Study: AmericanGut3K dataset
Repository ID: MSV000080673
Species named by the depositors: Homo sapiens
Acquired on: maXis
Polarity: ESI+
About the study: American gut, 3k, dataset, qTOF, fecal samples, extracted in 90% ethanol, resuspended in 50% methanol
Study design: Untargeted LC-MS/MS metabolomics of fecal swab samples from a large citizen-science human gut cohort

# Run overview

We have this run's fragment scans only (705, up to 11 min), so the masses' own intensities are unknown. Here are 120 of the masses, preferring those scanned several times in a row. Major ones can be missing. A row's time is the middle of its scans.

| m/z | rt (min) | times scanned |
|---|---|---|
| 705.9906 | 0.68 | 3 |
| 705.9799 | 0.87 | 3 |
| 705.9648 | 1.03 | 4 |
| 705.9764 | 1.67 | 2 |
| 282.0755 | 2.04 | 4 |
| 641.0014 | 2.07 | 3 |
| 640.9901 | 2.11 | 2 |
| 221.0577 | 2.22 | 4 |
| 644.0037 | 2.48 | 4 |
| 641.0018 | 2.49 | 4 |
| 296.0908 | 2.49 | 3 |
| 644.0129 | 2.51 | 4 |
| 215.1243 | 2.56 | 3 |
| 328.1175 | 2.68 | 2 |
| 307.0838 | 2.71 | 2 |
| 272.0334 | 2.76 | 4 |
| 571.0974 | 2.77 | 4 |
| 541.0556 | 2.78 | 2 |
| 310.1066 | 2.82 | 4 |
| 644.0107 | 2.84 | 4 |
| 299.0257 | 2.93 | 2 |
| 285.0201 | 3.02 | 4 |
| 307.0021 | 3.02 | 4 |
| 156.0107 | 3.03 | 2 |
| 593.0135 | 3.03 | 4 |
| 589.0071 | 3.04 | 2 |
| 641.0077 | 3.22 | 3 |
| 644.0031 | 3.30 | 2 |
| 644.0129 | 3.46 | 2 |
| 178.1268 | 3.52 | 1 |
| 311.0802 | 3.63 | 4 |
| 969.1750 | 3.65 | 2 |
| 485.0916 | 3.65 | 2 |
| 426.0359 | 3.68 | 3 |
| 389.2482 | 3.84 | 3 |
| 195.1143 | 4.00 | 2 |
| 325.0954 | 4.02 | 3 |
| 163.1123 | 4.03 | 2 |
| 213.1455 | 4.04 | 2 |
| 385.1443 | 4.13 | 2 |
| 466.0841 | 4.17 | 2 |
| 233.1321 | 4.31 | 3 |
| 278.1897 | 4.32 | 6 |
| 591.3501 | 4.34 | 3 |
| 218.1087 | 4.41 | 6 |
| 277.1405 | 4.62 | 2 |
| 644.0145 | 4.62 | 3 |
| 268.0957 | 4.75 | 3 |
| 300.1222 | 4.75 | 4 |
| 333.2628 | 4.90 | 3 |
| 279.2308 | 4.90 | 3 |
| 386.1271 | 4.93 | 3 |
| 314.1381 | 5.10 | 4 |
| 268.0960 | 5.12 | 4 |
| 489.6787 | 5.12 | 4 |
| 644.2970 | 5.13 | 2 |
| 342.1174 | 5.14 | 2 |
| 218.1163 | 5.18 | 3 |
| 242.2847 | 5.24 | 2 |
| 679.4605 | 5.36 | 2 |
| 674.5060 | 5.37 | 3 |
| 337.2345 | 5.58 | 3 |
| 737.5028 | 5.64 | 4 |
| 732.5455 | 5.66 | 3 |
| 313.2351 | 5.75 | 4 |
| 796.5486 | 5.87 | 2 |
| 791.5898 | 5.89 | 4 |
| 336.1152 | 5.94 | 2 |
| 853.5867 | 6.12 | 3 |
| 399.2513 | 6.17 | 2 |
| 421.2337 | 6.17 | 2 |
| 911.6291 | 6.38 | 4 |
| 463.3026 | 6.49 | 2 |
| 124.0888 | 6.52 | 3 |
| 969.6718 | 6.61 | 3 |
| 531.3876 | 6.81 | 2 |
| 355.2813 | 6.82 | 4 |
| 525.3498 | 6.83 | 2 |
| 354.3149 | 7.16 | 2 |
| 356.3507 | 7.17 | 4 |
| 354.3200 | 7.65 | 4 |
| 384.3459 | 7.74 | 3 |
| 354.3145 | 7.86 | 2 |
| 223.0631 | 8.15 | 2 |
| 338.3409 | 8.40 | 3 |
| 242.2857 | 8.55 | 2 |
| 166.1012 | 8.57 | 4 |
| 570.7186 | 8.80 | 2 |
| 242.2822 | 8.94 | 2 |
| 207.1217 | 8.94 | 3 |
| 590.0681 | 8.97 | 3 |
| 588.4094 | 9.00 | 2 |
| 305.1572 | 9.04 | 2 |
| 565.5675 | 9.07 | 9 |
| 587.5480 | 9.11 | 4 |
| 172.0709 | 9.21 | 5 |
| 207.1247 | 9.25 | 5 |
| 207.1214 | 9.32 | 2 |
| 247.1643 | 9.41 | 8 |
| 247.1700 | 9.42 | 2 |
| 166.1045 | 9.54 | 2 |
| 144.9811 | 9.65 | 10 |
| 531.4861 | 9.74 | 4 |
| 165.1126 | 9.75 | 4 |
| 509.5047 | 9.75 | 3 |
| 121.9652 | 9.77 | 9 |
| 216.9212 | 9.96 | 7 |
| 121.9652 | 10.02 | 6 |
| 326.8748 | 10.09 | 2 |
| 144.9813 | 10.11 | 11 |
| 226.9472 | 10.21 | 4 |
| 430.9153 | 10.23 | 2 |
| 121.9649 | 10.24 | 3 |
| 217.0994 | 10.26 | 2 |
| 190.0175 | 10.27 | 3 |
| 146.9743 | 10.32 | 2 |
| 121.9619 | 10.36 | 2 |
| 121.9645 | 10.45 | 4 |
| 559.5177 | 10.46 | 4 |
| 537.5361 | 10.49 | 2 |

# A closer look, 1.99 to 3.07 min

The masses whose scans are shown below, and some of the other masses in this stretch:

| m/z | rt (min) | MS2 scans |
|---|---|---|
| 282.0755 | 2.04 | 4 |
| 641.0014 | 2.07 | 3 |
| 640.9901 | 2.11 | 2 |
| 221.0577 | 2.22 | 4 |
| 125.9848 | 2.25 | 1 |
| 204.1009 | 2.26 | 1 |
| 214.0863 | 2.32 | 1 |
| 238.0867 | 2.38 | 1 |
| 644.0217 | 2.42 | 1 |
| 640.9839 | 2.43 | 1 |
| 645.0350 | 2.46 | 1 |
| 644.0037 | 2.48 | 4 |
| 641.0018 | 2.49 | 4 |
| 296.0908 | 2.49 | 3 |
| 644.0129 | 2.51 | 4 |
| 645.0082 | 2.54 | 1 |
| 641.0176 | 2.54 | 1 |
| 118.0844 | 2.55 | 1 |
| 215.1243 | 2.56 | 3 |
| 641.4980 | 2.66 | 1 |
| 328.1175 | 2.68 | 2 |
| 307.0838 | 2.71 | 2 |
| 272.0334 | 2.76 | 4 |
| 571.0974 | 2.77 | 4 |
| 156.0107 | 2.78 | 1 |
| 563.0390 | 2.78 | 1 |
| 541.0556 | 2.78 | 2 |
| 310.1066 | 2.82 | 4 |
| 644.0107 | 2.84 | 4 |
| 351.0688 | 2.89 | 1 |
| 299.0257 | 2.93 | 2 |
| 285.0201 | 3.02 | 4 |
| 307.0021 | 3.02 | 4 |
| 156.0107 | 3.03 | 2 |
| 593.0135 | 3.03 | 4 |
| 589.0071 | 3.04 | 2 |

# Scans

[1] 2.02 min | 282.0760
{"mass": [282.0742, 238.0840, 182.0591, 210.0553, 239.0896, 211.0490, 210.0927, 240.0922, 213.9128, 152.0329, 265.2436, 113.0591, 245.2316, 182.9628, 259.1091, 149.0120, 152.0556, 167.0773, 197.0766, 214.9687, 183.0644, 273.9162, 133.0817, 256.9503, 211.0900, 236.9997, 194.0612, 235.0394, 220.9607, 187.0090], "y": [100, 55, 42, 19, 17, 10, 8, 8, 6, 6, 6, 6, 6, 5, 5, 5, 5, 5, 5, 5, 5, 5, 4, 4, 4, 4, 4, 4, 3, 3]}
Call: The ion is C16H12NO4+. This scan alone may not settle the call.

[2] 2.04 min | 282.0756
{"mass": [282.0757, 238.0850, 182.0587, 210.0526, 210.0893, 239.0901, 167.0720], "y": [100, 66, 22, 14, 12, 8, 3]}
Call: Ion C16H12NO4+, likely [M+H]+ of C16H11NO4; structure open. This scan alone may not settle the call. (p = 0.76).
Peaks:
- m/z 182.0587 C12H8NO+ (C4H4O3 lost)
- m/z 238.0850 C15H12NO2+ (CO2 lost)
- m/z 282.0757 C16H12NO4+ precursor

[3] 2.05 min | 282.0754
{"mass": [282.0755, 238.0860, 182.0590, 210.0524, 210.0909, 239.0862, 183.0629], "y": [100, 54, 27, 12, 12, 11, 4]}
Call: Ion formula probably C16H12NO4+. This scan alone may not settle the call. (p = 0.79).
Peaks:
- m/z 182.0590 C12H8NO+ (C4H4O3 lost)
- m/z 210.0909 C14H12NO+ (C2O3 lost)
- m/z 238.0860 C15H12NO2+ (CO2 lost)
- m/z 282.0755 C16H12NO4+ precursor

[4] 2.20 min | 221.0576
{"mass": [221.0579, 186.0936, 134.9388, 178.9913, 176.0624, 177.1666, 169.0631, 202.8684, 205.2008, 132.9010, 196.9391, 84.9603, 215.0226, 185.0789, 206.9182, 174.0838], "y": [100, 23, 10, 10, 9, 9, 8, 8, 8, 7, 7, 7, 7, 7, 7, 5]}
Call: The ion is C10H10ClN4+. This scan alone may not settle the call.

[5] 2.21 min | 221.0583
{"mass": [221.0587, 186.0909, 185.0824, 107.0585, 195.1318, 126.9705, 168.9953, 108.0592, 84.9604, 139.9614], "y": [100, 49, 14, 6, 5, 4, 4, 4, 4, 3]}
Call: The ion is C10H10ClN4+. This scan alone may not settle the call.

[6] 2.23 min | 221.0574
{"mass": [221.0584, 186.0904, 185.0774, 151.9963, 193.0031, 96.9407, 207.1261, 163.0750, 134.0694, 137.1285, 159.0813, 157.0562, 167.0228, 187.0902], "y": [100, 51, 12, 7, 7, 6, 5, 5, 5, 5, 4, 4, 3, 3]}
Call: Ion C10H10ClN4+, likely [M+H]+ of C10H9ClN4; structure open. This scan alone may not settle the call. (p = 0.88).
Structure candidates for C10H9ClN4 [M+H]+, most likely first:
- 23% 4-N-(6-chloropyridazin-3-yl)benzene-1,4-diamine, Nc1ccc(Nc2ccc(Cl)nn2)cc1
- 3% 4-N-(5-chloropyrimidin-2-yl)benzene-1,4-diamine, Nc1ccc(Nc2ncc(Cl)cn2)cc1
- 3% Nc1ccc(Nc2nccc(Cl)n2)cc1 (in silico)
- 71% not listed
Peaks:
- m/z 186.0904 C10H10N4+•
- m/z 221.0584 C10H10ClN4+ precursor

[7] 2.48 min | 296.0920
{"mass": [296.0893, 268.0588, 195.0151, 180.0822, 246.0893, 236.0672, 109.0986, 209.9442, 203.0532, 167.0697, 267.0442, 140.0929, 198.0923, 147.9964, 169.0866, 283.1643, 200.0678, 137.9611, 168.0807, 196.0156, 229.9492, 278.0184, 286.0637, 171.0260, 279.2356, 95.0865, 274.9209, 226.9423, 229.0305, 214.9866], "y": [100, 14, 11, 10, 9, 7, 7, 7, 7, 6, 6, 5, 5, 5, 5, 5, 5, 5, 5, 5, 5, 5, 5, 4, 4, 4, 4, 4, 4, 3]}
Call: Ion formula probably C17H14NO4+.

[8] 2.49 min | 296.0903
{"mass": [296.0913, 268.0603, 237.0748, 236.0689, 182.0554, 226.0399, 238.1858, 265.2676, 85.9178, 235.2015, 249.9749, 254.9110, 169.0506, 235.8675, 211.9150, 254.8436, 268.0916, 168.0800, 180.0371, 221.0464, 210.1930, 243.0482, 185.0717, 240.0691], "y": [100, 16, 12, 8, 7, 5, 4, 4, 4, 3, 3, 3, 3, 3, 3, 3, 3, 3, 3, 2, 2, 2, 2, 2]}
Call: Ion formula probably C17H14NO4+. This scan alone may not settle the call.

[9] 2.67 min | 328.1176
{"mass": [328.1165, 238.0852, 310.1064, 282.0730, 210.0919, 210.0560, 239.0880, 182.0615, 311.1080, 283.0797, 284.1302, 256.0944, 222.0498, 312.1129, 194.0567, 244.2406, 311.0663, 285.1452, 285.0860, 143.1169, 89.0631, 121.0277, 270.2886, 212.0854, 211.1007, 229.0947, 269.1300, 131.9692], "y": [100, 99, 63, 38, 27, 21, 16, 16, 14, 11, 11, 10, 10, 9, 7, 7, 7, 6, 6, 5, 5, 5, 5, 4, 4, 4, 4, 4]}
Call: Ion C18H18NO5+, likely [M+H]+ of C18H17NO5; structure open. This scan alone may not settle the call. (p = 0.86).
Peaks:
- m/z 121.0277 C7H5O2+
- m/z 210.0919 C14H12NO+ (C4H6O4 lost)
- m/z 238.0852 C15H12NO2+ (C3H6O3 lost)
- m/z 310.1064 C18H16NO4+ (H2O lost)
- m/z 328.1165 C18H18NO5+ precursor

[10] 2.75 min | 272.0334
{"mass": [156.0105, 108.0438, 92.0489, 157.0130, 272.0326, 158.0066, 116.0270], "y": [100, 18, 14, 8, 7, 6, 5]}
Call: Candidate ion formulas, none certain: C9H10N3O5S+ 0.83. The first would be C9H9N3O5S as [M+H]+. Under C9H10N3O5S+: assigned ions: 156.0105 C6H6NO2S+, 116.0270 C3H6N3S+, 108.0438 C6H6NO+, 92.0489 C6H6N+. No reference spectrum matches.

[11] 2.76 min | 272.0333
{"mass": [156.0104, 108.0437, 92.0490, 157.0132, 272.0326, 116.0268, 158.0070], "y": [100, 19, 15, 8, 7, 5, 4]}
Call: Candidate ion formulas, none certain: C9H10N3O5S+ 0.84. The first would be C9H9N3O5S as [M+H]+. Under C9H10N3O5S+: fragment formulas: 158.0070 C5H4NO5+, 156.0104 C6H6NO2S+, 116.0268 C3H6N3S+, 108.0437 C6H6NO+, 92.0490 C6H6N+. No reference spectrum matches.

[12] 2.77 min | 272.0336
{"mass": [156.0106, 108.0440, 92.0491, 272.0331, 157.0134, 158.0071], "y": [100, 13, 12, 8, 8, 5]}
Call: Candidate ion formulas, none certain: C9H10N3O5S+ 0.87. The first would be C9H9N3O5S as [M+H]+. Under C9H10N3O5S+: assigned product ions: 158.0071 C5H4NO5+, 156.0106 C6H6NO2S+, 108.0440 C6H6NO+, 92.0491 C6H6N+. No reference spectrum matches.

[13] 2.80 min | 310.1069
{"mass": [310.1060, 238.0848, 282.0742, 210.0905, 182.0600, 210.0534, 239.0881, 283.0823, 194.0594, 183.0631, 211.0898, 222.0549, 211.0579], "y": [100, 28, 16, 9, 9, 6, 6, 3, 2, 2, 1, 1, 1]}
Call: Ion formula probably C18H16NO4+. (p = 0.58).
Peaks:
- m/z 182.0600 C12H8NO+ (C6H8O3 lost)
- m/z 194.0594 C13H8NO+ (C5H8O3 lost)
- m/z 210.0534 C13H8NO2+ (C5H8O2 lost)
- m/z 210.0905 C14H12NO+ (C4H4O3 lost)
- m/z 222.0549 C14H8NO2+ (C4H8O2 lost)
- m/z 238.0848 C15H12NO2+ (C3H4O2 lost)
- m/z 282.0742 C16H12NO4+ (C2H4 lost)
- m/z 283.0823 C16H13NO4+•
- m/z 310.1060 C18H16NO4+ precursor

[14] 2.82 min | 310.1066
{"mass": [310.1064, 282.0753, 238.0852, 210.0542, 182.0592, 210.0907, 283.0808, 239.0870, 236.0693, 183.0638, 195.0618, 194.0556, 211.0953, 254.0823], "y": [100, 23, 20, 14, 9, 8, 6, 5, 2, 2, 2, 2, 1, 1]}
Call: Ion formula probably C18H16NO4+. (p = 0.58).
Peaks:
- m/z 182.0592 C12H8NO+ (C6H8O3 lost)
- m/z 210.0542 C13H8NO2+ (C5H8O2 lost)
- m/z 210.0907 C14H12NO+ (C4H4O3 lost)
- m/z 236.0693 C15H10NO2+ (C3H6O2 lost)
- m/z 238.0852 C15H12NO2+ (C3H4O2 lost)
- m/z 254.0823 C15H12NO3+ (C3H4O lost)
- m/z 282.0753 C16H12NO4+ (C2H4 lost)
- m/z 310.1064 C18H16NO4+ precursor

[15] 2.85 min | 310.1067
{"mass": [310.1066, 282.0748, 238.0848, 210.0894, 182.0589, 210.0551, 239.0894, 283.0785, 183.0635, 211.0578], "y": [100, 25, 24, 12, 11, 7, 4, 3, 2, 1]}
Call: Ion formula probably C18H16NO4+. (p = 0.58).
Peaks:
- m/z 182.0589 C12H8NO+ (C6H8O3 lost)
- m/z 210.0551 C13H8NO2+ (C5H8O2 lost)
- m/z 238.0848 C15H12NO2+ (C3H4O2 lost)
- m/z 282.0748 C16H12NO4+ (C2H4 lost)
- m/z 310.1066 C18H16NO4+ precursor

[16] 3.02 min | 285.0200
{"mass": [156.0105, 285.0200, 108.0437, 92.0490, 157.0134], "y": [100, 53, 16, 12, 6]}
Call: Best structure, with high confidence: Sulfachloropyridazine, Nc1ccc(S(=O)(=O)Nc2ccc(Cl)nn2)cc1 (C10H9ClN4O2S, [M+H]+). (p = 0.91). Class: Benzene and substituted derivatives.
Structure candidates for C10H9ClN4O2S [M+H]+, most likely first:
- 91% Sulfachloropyridazine, Nc1ccc(S(=O)(=O)Nc2ccc(Cl)nn2)cc1
- 4% Sulfaclozine, Nc1ccc(S(=O)(=O)Nc2cncc(Cl)n2)cc1
- 5% not listed
Peaks:
- m/z 92.0490 C6H6N+ from *c1ccc(N)cc1
- m/z 108.0437 C6H6NO+ (C4H4ClN3OS lost)
- m/z 156.0105 C6H6NO2S+ from *S(=O)(=O)c1ccc(N)cc1
- m/z 285.0200 C10H10ClN4O2S+ precursor

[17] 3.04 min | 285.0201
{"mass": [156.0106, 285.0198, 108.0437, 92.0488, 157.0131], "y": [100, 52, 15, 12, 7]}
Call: Best structure, with high confidence: Sulfachloropyridazine, Nc1ccc(S(=O)(=O)Nc2ccc(Cl)nn2)cc1 (C10H9ClN4O2S, [M+H]+). (p = 0.91). Class: Benzene and substituted derivatives.
Structure candidates for C10H9ClN4O2S [M+H]+, most likely first:
- 91% Sulfachloropyridazine, Nc1ccc(S(=O)(=O)Nc2ccc(Cl)nn2)cc1
- 4% Sulfaclozine, Nc1ccc(S(=O)(=O)Nc2cncc(Cl)n2)cc1
- 5% not listed
Peaks:
- m/z 92.0488 C6H6N+ from *c1ccc(N)cc1
- m/z 108.0437 C6H6NO+ (C4H4ClN3OS lost)
- m/z 156.0106 C6H6NO2S+ from *S(=O)(=O)c1ccc(N)cc1
- m/z 285.0198 C10H10ClN4O2S+ precursor

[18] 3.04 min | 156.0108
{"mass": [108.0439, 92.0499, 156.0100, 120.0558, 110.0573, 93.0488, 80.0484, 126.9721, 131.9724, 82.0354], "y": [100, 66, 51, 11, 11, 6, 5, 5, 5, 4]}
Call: The ion is C6H6NO2S+. (p = 0.99).
Peaks:
- m/z 80.0484 C5H6N+ (CO2S lost)
- m/z 92.0499 C6H6N+ (O2S lost)
- m/z 108.0439 C6H6NO+ (OS lost)
- m/z 156.0100 C6H6NO2S+ precursor

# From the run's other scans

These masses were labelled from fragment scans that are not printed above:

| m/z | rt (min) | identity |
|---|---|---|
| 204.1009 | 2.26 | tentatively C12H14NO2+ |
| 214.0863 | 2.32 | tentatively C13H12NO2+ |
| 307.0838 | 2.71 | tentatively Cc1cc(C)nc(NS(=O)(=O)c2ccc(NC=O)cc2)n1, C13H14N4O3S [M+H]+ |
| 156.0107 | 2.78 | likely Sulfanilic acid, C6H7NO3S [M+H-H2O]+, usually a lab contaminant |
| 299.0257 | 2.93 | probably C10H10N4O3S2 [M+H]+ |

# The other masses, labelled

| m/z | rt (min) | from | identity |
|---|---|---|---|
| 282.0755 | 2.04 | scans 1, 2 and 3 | probably C16H11NO4 [M+H]+ |
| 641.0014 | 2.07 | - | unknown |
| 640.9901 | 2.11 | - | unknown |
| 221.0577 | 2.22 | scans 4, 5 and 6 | probably C10H9ClN4 [M+H]+ |
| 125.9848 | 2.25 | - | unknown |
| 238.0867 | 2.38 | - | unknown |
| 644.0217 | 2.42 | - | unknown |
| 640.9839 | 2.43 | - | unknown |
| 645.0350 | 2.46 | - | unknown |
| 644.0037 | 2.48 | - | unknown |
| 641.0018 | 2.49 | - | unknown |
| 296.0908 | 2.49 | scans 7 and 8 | tentatively C17H14NO4+ |
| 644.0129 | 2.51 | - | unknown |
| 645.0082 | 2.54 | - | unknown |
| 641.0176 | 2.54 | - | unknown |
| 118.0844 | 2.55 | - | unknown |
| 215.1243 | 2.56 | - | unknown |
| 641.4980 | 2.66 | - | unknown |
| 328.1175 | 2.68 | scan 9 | probably C18H17NO5 [M+H]+ |
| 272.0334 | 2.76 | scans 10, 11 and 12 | unknown |
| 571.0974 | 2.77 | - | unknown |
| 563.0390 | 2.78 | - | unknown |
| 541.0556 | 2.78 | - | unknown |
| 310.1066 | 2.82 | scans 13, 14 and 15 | tentatively C18H16NO4+ |
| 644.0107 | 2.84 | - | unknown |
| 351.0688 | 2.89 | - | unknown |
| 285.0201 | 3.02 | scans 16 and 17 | Sulfachloropyridazine, C10H9ClN4O2S [M+H]+, often an added standard |
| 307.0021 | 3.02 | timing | probably [M+Na]+ of the molecule that gives 285.0201 (Sulfachloropyridazine), often an added standard |
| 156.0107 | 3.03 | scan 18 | C6H6NO2S+ |
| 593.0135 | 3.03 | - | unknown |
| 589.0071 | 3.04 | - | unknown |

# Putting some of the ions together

- At 3.02 min, 2 masses probably come from one molecule, Sulfachloropyridazine (C10H9ClN4O2S), often an added standard: 285.0201 [M+H]+ and 307.0021 [M+Na]+.